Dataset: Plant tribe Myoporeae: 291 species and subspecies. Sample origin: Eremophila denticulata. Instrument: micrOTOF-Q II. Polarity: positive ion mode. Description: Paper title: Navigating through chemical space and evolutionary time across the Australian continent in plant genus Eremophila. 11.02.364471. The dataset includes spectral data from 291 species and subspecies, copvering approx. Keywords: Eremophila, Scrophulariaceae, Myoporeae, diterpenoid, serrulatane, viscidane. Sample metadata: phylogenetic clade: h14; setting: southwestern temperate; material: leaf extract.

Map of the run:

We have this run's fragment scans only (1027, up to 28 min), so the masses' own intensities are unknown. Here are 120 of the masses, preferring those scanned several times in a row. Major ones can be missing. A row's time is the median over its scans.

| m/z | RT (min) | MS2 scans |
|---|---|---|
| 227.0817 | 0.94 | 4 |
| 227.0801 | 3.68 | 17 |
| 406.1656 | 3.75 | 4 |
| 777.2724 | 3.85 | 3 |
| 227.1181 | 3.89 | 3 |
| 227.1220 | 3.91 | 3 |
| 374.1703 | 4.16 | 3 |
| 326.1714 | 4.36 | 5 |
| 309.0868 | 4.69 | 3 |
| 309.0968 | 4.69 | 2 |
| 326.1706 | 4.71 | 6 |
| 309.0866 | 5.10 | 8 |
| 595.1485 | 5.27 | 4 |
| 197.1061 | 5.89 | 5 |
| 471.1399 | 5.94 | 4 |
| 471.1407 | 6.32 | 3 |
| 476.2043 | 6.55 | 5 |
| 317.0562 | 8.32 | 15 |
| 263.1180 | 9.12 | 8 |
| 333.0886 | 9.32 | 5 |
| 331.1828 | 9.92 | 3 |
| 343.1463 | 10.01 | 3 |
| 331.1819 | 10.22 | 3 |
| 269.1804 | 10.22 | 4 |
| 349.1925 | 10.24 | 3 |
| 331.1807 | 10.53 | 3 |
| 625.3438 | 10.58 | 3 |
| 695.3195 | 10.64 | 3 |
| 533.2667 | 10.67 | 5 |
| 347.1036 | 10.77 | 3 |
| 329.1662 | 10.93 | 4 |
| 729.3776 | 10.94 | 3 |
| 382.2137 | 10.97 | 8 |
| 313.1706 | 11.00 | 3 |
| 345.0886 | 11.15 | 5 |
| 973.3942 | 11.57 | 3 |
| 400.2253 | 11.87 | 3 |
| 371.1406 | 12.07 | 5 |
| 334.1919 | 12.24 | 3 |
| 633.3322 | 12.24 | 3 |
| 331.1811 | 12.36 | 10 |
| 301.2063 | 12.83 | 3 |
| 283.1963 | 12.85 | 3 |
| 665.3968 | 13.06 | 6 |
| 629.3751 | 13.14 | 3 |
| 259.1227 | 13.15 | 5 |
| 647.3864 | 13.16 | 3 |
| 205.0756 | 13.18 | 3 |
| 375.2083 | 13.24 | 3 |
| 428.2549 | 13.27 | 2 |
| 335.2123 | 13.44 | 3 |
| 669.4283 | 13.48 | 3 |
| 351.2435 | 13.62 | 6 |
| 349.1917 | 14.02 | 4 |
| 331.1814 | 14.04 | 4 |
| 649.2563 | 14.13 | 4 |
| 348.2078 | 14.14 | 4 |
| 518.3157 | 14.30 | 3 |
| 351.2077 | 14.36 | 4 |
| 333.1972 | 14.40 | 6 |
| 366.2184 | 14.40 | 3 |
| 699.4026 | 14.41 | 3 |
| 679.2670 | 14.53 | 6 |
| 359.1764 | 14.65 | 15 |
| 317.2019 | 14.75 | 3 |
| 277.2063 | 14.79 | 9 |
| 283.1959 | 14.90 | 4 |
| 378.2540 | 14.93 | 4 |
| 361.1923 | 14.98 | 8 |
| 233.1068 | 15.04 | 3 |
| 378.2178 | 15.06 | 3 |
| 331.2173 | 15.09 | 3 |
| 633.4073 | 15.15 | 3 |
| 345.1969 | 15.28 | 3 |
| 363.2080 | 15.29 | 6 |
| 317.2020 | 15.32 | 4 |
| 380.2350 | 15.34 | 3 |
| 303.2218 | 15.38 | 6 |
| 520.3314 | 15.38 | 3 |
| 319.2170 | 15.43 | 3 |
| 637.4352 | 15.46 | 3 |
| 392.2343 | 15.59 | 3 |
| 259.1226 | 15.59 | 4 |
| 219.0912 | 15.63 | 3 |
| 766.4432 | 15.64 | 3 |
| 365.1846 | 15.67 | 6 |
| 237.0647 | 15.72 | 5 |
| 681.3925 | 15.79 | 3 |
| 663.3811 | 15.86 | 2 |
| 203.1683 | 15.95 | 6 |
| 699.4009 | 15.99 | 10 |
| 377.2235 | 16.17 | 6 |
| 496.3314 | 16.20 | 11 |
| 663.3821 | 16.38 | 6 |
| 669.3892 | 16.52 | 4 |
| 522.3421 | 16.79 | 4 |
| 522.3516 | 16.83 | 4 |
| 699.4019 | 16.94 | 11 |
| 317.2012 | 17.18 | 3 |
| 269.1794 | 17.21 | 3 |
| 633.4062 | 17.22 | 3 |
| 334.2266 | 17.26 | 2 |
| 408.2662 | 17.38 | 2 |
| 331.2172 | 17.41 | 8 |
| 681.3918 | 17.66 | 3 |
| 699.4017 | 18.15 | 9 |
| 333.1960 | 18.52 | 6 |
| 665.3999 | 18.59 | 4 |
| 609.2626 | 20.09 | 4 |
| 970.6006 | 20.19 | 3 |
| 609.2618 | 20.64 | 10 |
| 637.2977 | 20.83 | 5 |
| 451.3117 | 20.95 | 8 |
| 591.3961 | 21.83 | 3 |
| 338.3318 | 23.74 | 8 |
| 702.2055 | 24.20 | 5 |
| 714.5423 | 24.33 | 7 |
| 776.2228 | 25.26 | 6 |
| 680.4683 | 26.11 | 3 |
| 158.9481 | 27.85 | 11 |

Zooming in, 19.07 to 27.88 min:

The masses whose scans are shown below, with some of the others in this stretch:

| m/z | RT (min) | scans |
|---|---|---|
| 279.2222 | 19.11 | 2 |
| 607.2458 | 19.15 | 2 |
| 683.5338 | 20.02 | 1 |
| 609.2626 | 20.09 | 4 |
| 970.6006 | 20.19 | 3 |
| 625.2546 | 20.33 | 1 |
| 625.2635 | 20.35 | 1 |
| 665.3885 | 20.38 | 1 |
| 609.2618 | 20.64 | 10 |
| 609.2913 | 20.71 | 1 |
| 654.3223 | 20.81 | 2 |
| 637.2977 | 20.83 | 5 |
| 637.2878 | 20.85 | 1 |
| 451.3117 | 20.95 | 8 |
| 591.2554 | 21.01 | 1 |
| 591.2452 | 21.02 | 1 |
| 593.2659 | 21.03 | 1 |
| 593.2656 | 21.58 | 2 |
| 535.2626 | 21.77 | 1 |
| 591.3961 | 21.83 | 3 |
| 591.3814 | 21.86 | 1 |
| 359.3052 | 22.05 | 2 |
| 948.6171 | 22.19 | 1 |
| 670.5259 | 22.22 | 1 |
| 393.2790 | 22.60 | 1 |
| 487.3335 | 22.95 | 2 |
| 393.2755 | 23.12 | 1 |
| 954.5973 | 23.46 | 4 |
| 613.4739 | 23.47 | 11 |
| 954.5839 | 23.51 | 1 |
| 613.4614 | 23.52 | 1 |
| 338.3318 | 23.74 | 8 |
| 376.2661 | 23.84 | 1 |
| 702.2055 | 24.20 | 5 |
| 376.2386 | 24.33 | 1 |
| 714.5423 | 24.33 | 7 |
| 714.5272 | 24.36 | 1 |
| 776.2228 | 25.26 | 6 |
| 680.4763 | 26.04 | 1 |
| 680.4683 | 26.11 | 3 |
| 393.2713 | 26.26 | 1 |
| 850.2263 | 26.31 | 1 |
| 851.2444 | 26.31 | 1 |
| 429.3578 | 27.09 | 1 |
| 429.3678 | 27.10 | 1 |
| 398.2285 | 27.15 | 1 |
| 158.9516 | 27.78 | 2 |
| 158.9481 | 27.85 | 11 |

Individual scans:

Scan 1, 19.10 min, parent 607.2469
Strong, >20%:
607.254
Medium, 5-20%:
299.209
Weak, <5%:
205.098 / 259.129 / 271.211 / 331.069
Ion formula probably C32H40NaO10+. A better scan would help confirm this.

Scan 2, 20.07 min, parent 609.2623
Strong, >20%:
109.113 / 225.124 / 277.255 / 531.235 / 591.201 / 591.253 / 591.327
Ion formula probably C32H42NaO10+. A better scan would help confirm this. Estimated probability 0.80.
Peak assignments:
  591.253 C32H40NaO9+
  277.255 C19H33O+
  225.124 C14H18NaO+

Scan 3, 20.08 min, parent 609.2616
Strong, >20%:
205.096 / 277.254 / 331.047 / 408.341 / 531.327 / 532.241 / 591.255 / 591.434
Ion formula probably C32H42NaO10+. A better scan would help confirm this. Estimated probability 0.80.
Peak assignments:
  591.255 C32H40NaO9+
  331.047 C16H11O8+
  277.254 C19H33O+

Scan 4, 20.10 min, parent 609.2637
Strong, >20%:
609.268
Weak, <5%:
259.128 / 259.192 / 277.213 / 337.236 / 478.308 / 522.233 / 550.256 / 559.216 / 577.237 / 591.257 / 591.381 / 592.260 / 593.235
Ion formula probably C32H42NaO10+. A better scan would help confirm this. Estimated probability 0.76.
Peak assignments:
  609.268 C32H42NaO10+ precursor
  593.235 C31H38NaO10+
  591.257 C32H40NaO9+
  577.237 C31H38NaO9+
  259.192 C14H27O4+
  259.128 C14H20NaO3+

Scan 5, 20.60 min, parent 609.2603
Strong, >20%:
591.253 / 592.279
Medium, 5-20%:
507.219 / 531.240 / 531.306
Ion formula probably C32H42NaO10+. A better scan would help confirm this. Estimated probability 0.74.
Peak assignments:
  591.253 C32H40NaO9+

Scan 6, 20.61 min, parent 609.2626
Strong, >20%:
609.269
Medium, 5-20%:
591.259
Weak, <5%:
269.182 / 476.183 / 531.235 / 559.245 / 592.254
Ion formula probably C32H42NaO10+. A better scan would help confirm this. Estimated probability 0.75.
Peak assignments:
  609.269 C32H42NaO10+ precursor
  591.259 C32H40NaO9+
  559.245 C28H40NaO10+

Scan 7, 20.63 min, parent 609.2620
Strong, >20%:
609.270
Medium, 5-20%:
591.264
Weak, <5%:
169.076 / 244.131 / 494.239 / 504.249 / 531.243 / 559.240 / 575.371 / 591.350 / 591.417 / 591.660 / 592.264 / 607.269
Ion formula probably C32H42NaO10+. A better scan would help confirm this.

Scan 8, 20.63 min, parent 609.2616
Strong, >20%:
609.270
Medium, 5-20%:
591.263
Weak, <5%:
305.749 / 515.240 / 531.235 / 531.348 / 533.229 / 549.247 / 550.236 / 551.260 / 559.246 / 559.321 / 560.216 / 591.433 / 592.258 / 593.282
Ion formula probably C32H42NaO10+. A better scan would help confirm this.

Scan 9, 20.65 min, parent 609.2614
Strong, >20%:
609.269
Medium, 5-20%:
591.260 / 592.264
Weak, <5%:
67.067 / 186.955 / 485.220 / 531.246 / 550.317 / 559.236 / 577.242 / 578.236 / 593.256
Ion formula probably C32H42NaO10+. A better scan would help confirm this. Estimated probability 0.76.
Peak assignments:
  609.269 C32H42NaO10+ precursor
  591.260 C32H40NaO9+
  577.242 C31H38NaO9+
  485.220 C27H33O8+

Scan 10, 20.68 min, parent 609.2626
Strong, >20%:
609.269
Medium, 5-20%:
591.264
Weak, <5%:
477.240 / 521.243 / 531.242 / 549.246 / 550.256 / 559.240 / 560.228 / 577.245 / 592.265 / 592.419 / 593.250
Ion formula probably C32H42NaO10+. A better scan would help confirm this.

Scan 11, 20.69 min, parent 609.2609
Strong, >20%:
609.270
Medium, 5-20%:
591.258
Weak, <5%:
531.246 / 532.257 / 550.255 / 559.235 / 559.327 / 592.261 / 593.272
Ion formula probably C32H42NaO10+. A better scan would help confirm this. Estimated probability 0.63.
Peak assignments:
  609.270 C32H42NaO10+ precursor
  591.258 C32H40NaO9+

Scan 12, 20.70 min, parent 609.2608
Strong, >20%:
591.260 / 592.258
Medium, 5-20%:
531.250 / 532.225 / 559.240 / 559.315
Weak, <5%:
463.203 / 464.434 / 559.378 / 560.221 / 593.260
Ion formula probably C32H42NaO10+. A better scan would help confirm this. Estimated probability 0.64.
Peak assignments:
  591.260 C32H40NaO9+
  463.203 C26H32NaO6+

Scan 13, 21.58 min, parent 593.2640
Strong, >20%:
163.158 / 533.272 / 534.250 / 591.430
Ion formula probably C32H42NaO9+. A better scan would help confirm this.

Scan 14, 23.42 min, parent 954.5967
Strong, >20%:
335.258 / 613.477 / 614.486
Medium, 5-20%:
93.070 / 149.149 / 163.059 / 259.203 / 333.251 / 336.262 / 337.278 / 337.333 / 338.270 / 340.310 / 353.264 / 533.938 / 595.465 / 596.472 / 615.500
Ion formula probably C51H89NO13P+. A better scan would help confirm this. Estimated probability 0.70.
Peak assignments:
  615.500 C39H67O5+
  614.486 C35H69NO5P+
  338.270 C20H36NO3+
  335.258 C21H35O3+
  259.203 C18H27O+
  163.059 C6H11O5+
  93.070 C7H9+

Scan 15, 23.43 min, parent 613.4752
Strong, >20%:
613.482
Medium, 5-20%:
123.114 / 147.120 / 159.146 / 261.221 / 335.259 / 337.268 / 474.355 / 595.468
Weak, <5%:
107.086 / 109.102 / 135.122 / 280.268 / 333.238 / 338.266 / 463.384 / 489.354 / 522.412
Ion formula probably C39H65O5+. A better scan would help confirm this.

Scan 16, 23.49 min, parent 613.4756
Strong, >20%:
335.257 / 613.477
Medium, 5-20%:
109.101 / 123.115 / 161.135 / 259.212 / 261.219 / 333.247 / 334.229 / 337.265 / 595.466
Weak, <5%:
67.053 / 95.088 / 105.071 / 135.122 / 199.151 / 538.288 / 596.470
The ion is C39H65O5+. A better scan would help confirm this.

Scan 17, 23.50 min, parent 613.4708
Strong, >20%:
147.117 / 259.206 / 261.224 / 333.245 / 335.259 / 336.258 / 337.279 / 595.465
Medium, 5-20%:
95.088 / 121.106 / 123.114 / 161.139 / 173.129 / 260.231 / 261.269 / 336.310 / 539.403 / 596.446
Ion formula probably C35H65O8+.

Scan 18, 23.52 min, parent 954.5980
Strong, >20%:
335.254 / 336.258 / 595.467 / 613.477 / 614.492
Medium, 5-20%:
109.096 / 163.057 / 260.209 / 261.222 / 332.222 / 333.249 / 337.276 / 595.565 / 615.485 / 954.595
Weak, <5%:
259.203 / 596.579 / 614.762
Ion formula probably C51H89NO13P+. A better scan would help confirm this. Estimated probability 0.68.
Peak assignments:
  954.595 C51H89NO13P+ precursor
  596.579 C41H74NO+
  595.565 C38H75O4+
  335.254 C21H35O3+
  332.222 C20H30NO3+
  261.222 C18H29O+
  259.203 C18H27O+

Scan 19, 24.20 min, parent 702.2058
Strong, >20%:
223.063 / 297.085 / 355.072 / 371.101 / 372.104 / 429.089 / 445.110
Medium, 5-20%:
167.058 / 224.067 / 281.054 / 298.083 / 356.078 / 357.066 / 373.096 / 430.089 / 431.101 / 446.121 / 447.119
Likely siloxane background ion. Estimated probability 0.95.

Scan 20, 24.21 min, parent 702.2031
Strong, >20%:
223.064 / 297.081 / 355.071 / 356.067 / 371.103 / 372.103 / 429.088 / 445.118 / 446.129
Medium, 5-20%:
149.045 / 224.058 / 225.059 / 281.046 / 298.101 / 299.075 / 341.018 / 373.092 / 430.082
Likely siloxane background ion. Estimated probability 0.95.

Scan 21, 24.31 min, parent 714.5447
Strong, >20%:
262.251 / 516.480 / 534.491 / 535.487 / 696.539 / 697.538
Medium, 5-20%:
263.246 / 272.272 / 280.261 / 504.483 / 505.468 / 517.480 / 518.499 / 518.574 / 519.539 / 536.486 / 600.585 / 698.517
Likely formula C40H75NO9 ([M+H]+, ion C40H76NO9+). Estimated probability 0.76. Class: Sphingolipids. A better scan would help confirm this.
Peak assignments:
  698.517 C39H72NO9+
  696.539 C40H74NO8+
  536.486 C37H62NO+
  535.487 C38H63O+
  534.491 C34H64NO3+
  516.480 C34H62NO2+
  504.483 C33H62NO2+
  280.261 C18H34NO+
  262.251 C18H32N+

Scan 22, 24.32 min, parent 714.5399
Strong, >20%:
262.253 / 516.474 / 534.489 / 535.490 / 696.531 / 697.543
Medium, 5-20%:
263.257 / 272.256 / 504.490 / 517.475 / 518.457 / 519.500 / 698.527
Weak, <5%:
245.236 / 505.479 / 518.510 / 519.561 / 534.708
Likely formula C40H75NO9 ([M+H]+, ion C40H76NO9+). Estimated probability 0.80. Class: Sphingolipids.
Peak assignments:
  698.527 C39H72NO9+
  534.489 C34H64NO3+
  518.457 C33H60NO3+
  516.474 C34H62NO2+
  505.479 C37H61+
  272.256 C16H34NO2+
  262.253 C18H32N+

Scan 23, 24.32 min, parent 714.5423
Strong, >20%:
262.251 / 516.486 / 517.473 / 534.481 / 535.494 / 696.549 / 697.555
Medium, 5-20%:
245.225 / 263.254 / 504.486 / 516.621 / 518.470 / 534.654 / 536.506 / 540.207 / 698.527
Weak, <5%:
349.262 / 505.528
Likely formula C40H75NO9 ([M+H]+, ion C40H76NO9+). Estimated probability 0.78. Class: Sphingolipids. A better scan would help confirm this.
Peak assignments:
  698.527 C39H72NO9+
  536.506 C34H66NO3+
  518.470 C37H60N+
  517.473 C38H61+
  505.528 C35H69O+
  262.251 C18H32N+
  245.225 C18H29+

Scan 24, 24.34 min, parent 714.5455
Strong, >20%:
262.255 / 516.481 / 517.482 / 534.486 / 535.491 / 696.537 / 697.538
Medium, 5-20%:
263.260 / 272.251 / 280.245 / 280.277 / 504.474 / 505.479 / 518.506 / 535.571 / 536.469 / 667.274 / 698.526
Likely formula C40H75NO9 ([M+H]+, ion C40H76NO9+). A better scan would help confirm this. Estimated probability 0.76.
Peak assignments:
  698.526 C39H72NO9+
  696.537 C40H74NO8+
  536.469 C33H62NO4+
  534.486 C34H64NO3+
  516.481 C34H62NO2+
  505.479 C37H61+
  504.474 C33H62NO2+
  262.255 C18H32N+

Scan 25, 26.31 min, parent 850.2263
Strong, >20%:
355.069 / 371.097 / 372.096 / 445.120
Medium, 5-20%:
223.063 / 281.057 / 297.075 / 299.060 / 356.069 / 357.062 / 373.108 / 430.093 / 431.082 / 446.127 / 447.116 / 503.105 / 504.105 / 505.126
Likely siloxane background ion. Estimated probability 0.95.

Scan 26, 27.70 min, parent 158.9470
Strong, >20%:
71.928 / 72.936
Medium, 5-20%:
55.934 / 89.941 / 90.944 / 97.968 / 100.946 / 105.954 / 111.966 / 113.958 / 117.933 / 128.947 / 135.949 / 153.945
Likely inorganic or metal-containing ion. Estimated probability 0.80.

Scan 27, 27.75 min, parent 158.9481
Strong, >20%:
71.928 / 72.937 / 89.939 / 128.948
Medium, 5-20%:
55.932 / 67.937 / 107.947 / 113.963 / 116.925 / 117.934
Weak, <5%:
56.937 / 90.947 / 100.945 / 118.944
Likely inorganic or metal-containing ion. Estimated probability 0.80.

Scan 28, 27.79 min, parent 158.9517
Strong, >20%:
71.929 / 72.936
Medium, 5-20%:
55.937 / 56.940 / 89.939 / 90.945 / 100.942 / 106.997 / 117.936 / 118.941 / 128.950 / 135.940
Likely inorganic or metal-containing ion. Estimated probability 0.80.

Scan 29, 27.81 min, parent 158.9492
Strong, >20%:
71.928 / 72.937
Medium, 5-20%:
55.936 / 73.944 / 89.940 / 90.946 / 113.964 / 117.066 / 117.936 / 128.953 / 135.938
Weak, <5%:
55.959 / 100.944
Likely inorganic or metal-containing ion. Estimated probability 0.80.

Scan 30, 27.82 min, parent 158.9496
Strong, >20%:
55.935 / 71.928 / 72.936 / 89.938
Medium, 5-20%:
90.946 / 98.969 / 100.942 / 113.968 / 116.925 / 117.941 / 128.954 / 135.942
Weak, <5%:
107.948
Likely inorganic or metal-containing ion. Estimated probability 0.80.

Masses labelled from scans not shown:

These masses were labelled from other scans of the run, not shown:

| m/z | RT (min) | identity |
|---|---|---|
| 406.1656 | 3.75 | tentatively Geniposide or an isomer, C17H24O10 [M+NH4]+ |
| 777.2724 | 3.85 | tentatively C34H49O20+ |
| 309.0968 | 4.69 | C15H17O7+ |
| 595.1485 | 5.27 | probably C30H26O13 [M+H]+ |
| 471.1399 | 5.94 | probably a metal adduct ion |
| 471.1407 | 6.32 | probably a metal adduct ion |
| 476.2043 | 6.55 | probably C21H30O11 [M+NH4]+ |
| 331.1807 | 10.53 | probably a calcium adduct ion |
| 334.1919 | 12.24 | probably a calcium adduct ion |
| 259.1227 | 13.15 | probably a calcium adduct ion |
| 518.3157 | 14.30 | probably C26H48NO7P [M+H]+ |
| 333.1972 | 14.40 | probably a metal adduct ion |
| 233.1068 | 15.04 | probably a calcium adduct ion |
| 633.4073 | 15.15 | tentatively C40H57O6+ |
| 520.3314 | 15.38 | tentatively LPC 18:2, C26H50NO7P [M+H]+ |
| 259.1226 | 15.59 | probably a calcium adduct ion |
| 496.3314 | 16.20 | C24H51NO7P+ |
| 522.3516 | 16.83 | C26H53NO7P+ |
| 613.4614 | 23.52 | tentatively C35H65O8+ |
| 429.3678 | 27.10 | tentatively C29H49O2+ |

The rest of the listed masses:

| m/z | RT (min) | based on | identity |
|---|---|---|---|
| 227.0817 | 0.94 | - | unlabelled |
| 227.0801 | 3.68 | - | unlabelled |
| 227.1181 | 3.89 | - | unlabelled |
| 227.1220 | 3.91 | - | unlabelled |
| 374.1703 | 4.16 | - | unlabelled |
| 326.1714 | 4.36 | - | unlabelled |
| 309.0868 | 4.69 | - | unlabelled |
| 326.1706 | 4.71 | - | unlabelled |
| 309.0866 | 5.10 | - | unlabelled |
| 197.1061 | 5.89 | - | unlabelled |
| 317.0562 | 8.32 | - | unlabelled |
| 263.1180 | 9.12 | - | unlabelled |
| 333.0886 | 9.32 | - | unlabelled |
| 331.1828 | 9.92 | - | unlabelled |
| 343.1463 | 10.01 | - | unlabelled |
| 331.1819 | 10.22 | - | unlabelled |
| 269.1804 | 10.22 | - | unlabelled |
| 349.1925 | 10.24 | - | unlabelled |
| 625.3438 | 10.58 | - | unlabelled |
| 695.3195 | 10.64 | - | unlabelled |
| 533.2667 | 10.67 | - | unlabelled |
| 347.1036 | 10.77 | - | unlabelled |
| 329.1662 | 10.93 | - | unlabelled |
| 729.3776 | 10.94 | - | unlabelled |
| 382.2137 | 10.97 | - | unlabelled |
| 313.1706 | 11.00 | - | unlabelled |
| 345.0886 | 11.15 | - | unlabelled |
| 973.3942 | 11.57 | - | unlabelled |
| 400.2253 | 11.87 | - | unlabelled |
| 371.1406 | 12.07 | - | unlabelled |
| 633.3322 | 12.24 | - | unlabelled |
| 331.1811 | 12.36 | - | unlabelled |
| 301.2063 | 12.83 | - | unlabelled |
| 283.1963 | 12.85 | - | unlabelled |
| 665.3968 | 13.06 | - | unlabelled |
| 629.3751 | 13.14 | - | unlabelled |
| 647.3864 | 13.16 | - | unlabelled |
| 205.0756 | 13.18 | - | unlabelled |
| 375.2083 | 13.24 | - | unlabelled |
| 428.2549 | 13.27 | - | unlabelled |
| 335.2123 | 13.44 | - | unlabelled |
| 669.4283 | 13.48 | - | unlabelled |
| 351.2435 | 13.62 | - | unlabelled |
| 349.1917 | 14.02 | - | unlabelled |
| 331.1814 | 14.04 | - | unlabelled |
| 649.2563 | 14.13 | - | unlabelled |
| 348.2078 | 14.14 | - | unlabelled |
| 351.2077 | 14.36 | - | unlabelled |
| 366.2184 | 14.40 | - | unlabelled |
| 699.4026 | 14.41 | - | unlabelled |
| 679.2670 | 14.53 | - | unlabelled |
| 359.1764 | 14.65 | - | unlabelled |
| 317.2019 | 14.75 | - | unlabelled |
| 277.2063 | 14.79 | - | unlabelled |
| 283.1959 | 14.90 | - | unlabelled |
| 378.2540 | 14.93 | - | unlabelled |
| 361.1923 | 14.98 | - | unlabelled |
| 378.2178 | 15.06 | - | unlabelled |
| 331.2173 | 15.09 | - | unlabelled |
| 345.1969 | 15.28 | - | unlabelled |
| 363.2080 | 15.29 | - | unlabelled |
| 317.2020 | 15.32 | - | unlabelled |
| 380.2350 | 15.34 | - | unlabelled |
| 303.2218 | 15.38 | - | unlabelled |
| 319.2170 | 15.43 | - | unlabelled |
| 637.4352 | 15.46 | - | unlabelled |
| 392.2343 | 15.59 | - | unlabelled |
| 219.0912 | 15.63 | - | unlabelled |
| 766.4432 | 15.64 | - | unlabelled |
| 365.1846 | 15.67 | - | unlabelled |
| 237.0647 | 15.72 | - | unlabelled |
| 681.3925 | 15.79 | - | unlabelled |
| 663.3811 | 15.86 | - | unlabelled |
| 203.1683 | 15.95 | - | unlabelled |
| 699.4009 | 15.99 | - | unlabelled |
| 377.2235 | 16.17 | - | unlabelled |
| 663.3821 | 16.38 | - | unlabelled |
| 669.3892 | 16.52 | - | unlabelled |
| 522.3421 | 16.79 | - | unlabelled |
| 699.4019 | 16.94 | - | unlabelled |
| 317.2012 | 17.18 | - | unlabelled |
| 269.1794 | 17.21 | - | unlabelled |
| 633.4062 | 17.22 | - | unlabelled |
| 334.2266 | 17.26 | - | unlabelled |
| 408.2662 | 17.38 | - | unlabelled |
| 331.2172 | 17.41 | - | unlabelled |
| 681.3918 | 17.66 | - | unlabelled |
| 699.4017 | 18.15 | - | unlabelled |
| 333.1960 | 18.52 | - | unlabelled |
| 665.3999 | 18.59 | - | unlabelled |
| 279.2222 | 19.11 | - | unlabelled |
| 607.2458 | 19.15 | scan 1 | tentatively C32H40NaO10+ |
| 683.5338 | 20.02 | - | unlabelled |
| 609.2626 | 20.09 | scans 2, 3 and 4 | tentatively C32H42NaO10+ |
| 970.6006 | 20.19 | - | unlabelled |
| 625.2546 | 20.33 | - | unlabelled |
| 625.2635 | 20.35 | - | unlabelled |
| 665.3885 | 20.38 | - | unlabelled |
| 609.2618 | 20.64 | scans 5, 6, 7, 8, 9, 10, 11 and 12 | tentatively C32H42NaO10+ |
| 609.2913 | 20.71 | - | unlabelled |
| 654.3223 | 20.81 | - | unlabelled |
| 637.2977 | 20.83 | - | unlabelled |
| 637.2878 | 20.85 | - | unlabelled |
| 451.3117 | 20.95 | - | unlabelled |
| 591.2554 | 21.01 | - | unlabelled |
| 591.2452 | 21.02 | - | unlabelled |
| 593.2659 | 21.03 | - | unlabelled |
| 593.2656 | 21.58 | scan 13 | tentatively C32H42NaO9+ |
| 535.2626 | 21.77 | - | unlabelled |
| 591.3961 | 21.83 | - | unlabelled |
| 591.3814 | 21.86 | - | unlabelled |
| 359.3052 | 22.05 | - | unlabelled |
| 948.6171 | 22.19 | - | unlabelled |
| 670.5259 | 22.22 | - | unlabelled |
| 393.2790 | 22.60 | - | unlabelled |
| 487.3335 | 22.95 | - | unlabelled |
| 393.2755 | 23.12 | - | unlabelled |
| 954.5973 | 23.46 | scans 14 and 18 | tentatively C51H89NO13P+ |
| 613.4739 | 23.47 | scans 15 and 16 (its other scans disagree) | tentatively C39H65O5+ |
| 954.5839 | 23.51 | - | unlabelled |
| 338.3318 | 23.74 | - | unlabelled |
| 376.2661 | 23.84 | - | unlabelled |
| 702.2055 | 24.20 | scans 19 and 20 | probably a siloxane background ion |
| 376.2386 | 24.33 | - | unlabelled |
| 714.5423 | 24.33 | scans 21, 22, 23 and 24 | probably C40H75NO9 [M+H]+ |
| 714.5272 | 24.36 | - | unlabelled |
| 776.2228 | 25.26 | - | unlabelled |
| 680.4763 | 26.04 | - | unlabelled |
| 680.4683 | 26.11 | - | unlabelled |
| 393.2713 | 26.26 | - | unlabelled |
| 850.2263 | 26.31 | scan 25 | probably a siloxane background ion |
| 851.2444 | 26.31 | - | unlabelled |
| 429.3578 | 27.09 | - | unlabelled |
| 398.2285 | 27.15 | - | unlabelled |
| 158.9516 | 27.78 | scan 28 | probably an inorganic or metal-containing ion |
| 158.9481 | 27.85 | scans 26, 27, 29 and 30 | probably an inorganic or metal-containing ion |